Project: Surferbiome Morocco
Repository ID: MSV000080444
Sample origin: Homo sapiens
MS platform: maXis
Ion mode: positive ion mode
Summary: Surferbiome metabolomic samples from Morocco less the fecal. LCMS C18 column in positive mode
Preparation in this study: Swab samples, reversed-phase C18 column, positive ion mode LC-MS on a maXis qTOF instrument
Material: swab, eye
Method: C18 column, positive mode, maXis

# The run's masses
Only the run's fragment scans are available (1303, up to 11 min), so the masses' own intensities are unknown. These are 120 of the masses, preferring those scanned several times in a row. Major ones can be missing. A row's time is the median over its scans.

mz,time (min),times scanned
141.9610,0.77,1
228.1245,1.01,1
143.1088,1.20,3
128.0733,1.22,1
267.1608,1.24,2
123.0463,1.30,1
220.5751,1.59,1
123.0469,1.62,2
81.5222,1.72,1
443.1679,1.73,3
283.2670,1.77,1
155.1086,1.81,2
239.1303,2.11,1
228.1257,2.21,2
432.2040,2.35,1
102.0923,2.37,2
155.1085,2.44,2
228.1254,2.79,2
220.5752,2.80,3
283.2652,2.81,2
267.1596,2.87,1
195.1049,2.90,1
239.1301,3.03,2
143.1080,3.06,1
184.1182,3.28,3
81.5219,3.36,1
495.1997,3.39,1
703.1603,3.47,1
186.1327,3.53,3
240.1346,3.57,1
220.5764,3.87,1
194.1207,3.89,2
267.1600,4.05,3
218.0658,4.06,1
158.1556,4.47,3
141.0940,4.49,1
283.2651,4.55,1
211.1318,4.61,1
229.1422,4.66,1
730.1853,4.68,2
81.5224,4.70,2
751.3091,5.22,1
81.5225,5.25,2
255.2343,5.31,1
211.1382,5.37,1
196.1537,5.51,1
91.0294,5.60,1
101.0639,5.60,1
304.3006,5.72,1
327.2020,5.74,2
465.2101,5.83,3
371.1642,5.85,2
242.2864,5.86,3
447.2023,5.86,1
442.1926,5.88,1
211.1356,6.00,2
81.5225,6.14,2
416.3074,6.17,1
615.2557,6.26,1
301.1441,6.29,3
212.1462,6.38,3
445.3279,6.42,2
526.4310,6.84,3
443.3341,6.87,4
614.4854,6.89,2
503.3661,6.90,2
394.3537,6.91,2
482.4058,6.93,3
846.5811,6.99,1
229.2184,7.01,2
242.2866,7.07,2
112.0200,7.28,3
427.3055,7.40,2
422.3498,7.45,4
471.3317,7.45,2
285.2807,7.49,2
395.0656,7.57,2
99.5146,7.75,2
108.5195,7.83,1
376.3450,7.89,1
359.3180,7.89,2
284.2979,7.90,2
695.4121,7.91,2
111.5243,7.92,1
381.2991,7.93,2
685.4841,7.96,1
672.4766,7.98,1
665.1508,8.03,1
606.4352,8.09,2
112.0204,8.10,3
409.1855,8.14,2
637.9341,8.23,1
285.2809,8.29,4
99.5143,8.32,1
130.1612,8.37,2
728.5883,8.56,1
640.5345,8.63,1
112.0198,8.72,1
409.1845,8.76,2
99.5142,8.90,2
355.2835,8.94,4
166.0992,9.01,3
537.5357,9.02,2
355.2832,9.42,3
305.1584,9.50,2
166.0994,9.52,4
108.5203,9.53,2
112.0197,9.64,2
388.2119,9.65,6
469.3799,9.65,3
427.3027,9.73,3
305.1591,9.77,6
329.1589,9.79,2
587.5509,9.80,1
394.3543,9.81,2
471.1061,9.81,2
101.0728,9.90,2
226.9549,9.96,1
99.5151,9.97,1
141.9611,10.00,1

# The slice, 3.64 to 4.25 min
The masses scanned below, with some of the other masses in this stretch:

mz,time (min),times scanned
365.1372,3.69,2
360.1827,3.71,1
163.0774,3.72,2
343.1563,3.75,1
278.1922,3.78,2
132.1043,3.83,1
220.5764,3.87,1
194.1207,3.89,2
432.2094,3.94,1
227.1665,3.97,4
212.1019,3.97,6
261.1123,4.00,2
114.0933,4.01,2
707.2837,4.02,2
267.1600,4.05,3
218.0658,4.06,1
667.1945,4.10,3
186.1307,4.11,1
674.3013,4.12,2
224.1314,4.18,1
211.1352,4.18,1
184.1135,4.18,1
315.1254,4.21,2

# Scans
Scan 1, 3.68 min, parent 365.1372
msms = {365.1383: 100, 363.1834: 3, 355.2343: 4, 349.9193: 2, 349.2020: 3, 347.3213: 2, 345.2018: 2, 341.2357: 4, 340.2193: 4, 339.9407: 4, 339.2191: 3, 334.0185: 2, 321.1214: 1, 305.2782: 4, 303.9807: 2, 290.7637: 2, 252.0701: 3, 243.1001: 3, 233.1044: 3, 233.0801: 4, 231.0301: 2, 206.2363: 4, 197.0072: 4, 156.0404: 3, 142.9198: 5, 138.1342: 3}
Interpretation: Ion formula probably C20H22NaO5+. Another ion of the same compound would help confirm this.

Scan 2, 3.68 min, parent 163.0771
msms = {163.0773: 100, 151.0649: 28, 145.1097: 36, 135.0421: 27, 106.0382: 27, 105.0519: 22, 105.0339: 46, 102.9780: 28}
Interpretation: Ion formula probably C10H11O2+. Some main peaks are unassigned, so the spectrum may be mixed.

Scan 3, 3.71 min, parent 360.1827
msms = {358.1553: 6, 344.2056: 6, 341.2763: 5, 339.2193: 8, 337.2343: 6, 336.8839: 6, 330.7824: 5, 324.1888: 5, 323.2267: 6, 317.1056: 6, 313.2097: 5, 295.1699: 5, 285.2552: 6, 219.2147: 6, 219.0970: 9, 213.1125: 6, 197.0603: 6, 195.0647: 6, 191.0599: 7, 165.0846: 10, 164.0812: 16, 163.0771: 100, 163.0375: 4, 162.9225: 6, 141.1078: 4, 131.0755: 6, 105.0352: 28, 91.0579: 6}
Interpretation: Composition C20H26NO5+; not identified further. Confidence 0.91.

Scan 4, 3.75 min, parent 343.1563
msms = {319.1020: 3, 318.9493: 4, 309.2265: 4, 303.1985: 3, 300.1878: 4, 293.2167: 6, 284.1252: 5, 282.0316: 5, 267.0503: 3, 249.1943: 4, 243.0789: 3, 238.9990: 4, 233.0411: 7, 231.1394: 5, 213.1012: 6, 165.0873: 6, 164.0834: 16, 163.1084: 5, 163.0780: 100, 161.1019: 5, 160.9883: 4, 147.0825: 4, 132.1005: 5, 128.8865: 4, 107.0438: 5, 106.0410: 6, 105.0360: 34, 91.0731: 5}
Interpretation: Tentatively Di(propylene glycol) dibenzoate, CC(COCC(C)OC(=O)c1ccccc1)OC(=O)c1ccccc1 (C20H22O5, [M+H]+). This scan alone may not settle the call. Confidence 0.50.
Chance of each structure for C20H22O5 [M+H]+:
- 0.50 Di(propylene glycol) dibenzoate, CC(COCC(C)OC(=O)c1ccccc1)OC(=O)c1ccccc1
- 0.08 3-(3-benzoyloxypropoxy)propyl benzoate, O=C(OCCCOCCCOC(=O)c1ccccc1)c1ccccc1
- 0.07 2-(2-benzoyloxypropoxy)propyl benzoate, CC(COC(=O)c1ccccc1)OCC(C)OC(=O)c1ccccc1
- 0.35 something else

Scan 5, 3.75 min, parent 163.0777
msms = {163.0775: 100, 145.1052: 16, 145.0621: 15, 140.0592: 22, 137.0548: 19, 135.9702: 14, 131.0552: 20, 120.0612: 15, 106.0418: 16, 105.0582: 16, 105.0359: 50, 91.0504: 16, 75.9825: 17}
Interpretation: Ion formula probably C10H11O2+. This scan alone may not settle the call.

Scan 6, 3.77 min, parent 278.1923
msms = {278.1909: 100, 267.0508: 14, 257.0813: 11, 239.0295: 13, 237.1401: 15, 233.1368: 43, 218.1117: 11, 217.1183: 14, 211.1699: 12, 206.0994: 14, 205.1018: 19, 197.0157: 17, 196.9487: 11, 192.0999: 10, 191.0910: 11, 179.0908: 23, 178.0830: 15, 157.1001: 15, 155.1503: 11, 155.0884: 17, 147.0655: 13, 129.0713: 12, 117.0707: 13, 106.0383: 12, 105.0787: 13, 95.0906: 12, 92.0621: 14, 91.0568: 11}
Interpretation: Composition C20H24N+; not identified further.

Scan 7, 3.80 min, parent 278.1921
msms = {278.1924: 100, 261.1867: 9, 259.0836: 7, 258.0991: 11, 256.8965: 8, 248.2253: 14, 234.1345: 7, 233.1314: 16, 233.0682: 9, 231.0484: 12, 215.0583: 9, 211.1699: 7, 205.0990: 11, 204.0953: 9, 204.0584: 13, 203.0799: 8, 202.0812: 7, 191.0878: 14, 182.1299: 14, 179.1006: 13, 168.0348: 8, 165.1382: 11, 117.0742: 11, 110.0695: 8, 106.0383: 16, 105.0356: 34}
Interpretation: Composition C20H24N+; not identified further. This scan alone may not settle the call.

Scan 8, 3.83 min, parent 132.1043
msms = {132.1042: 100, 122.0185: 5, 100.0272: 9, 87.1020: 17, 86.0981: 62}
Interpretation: Neutral losses: CH2O2 to 86.0981. Likely formula C6H13NO2 ([M+H]+, ion C6H14NO2+). This scan alone may not settle the call. Confidence 0.79.
Chance of each structure for C6H13NO2 [M+H]+:
- 0.44 Leucine, CC(C)CC(N)C(=O)O
- 0.05 Isoleucine, CCC(C)C(N)C(=O)O
- 0.51 something else

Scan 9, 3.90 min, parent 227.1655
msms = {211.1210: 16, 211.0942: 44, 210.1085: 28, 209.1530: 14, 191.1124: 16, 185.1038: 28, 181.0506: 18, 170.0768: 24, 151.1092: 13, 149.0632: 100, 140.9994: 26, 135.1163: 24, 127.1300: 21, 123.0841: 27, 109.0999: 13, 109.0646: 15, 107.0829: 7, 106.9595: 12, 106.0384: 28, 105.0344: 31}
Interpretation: Ion formula probably C13H23O3+. This spectrum alone may not be enough to confirm it. Some main peaks are unassigned, so the spectrum may be mixed.

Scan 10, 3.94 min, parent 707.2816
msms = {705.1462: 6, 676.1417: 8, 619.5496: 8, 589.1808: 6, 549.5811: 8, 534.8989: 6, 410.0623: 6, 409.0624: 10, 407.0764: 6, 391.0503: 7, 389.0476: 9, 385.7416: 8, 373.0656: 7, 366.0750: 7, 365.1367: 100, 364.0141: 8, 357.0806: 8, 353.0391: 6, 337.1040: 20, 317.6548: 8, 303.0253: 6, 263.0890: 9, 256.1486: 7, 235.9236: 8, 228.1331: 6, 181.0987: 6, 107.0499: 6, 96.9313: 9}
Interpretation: Ranked ion formulas (unconfirmed): C31H47O18+ 0.21. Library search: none.

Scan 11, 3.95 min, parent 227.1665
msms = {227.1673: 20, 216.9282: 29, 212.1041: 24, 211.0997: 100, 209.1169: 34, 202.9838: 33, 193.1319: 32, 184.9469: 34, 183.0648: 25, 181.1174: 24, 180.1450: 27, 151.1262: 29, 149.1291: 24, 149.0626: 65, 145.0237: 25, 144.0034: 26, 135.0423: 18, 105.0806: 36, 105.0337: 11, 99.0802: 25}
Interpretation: Ion formula probably C13H23O3+. This scan alone may not settle the call. Some main peaks are unassigned, so the spectrum may be mixed.

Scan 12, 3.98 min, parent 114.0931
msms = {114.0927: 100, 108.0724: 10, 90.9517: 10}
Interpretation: Composition C6H12NO+; not identified further. This scan alone may not settle the call.

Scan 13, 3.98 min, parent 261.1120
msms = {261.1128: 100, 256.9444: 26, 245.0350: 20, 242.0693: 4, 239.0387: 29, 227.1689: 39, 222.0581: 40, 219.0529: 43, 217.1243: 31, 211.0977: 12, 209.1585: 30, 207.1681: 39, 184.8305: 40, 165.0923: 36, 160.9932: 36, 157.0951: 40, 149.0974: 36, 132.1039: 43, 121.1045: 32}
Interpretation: Neutral losses: CO2 to 217.1243. Ion formula probably C13H18NaO4+. Another ion of the same compound would help confirm this.

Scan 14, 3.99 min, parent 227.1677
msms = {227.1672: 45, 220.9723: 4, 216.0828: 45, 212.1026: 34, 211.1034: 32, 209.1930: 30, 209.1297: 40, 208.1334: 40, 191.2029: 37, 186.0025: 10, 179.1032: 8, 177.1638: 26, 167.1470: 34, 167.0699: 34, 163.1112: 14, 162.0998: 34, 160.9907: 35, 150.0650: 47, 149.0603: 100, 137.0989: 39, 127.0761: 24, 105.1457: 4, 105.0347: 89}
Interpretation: Neutral losses: C2H4O2 to 167.1470. Ion formula probably C13H23O3+. This scan alone may not settle the call. Some main peaks are unassigned, so the spectrum may be mixed.

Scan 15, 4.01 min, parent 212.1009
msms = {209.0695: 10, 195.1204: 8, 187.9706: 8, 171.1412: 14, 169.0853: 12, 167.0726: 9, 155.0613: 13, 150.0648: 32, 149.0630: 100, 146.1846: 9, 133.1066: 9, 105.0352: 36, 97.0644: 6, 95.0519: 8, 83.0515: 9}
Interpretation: Small ions: 83.0515 C5H7O+. Formula: undetermined. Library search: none.

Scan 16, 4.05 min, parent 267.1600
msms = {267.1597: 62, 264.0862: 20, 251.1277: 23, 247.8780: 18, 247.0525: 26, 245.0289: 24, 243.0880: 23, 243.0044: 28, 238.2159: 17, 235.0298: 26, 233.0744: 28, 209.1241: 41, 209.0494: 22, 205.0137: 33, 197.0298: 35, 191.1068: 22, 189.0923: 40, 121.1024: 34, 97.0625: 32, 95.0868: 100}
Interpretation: Neutral losses: C6H10O4 to 121.1024. Composition C15H23O4+; not identified further. This scan alone may not settle the call.

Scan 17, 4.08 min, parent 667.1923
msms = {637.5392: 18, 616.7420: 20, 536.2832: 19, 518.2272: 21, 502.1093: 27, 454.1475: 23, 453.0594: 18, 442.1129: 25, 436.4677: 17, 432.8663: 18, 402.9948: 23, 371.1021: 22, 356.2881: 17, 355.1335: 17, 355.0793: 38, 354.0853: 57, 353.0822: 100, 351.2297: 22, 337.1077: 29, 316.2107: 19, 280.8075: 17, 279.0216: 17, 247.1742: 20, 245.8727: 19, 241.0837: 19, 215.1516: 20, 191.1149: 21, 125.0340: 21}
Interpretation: Ranked ion formulas (unconfirmed): C22H39N2O19S+ 0.11. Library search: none.

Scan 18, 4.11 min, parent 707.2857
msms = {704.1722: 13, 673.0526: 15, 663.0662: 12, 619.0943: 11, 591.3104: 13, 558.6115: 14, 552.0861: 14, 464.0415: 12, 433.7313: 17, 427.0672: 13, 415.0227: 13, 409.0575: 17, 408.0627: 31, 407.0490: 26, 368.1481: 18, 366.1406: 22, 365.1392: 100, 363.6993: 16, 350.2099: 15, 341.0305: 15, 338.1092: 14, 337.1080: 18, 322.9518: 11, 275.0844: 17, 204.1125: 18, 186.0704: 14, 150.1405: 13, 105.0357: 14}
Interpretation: Ion formula probably C40H44NaO10+. Another ion of the same compound would help confirm this. Confidence 0.56.

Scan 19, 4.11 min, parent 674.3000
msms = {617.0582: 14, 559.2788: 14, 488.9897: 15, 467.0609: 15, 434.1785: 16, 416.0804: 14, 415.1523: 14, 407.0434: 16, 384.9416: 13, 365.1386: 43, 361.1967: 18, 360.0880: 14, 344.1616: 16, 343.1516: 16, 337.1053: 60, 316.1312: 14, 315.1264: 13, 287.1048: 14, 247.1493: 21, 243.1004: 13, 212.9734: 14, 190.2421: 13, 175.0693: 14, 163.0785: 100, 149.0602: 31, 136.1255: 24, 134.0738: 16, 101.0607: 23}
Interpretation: Ranked ion formulas (unconfirmed): C31H49NO13P+ 0.11. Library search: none.

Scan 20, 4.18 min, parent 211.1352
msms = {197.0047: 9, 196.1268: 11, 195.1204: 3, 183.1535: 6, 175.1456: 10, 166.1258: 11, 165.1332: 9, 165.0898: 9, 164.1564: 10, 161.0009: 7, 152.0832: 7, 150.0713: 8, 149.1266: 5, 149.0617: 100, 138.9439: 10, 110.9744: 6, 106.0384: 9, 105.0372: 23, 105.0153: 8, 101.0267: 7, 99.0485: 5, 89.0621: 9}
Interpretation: Small ions: 166.1258 C10H16NO+, 89.0621 C4H9O2+. Ranked ion formulas (unconfirmed): C12H19O3+ 0.09. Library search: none.

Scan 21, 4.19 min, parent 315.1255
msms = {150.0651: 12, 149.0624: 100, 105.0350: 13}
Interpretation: [M+H]+ of C18H18O5; a weak lead is Diethylene glycol dibenzoate, O=C(OCCOCCOC(=O)c1ccccc1)c1ccccc1 or something close to it. This scan alone may not settle the call. Confidence 0.53.
Chance of each structure for C18H18O5 [M+H]+:
- 0.35 Diethylene glycol dibenzoate, O=C(OCCOCCOC(=O)c1ccccc1)c1ccccc1
- 0.65 something else

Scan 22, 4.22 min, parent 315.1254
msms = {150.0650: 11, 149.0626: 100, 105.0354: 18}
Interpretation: Likely Diethylene glycol dibenzoate, O=C(OCCOCCOC(=O)c1ccccc1)c1ccccc1 or a close isomer (C18H18O5, [M+H]+). Confidence 0.89.
Chance of each structure for C18H18O5 [M+H]+:
- 0.42 Diethylene glycol dibenzoate, O=C(OCCOCCOC(=O)c1ccccc1)c1ccccc1
- 0.58 something else

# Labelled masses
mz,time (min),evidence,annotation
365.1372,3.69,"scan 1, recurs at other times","tentatively C20H22NaO5+ (perhaps background, or a peak's tail)"
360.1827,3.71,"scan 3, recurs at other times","C20H26NO5+ (perhaps background, or a peak's tail)"
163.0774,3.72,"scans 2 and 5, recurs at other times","tentatively C10H11O2+ (the spectrum may be mixed) (perhaps background, or a peak's tail)"
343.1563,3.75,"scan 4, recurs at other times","tentatively Di(propylene glycol) dibenzoate, C20H22O5 [M+H]+, usually a lab contaminant (perhaps background, or a peak's tail)"
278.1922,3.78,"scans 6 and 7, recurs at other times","probably C20H24N+ (perhaps background, or a peak's tail)"
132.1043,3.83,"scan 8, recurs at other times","probably C6H13NO2 [M+H]+ (perhaps background, or a peak's tail)"
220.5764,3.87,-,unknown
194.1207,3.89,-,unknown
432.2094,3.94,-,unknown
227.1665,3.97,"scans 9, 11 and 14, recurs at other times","tentatively C13H23O3+ (the spectrum may be mixed) (perhaps background, or a peak's tail)"
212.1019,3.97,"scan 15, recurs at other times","unknown (perhaps background, or a peak's tail)"
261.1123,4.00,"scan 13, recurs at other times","tentatively C13H18NaO4+ (perhaps background, or a peak's tail)"
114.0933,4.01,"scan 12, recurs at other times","probably C6H12NO+ (perhaps background, or a peak's tail)"
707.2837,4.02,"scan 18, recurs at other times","tentatively C40H44NaO10+ (perhaps background, or a peak's tail)"
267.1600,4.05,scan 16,probably C15H23O4+
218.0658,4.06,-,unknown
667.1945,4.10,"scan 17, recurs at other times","unknown (perhaps background, or a peak's tail)"
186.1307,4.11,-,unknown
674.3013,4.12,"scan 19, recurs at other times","unknown (perhaps background, or a peak's tail)"
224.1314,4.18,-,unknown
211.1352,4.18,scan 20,unknown
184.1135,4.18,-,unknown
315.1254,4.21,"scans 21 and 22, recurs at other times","likely Diethylene glycol dibenzoate or an isomer, C18H18O5 [M+H]+, usually a lab contaminant (perhaps background, or a peak's tail)"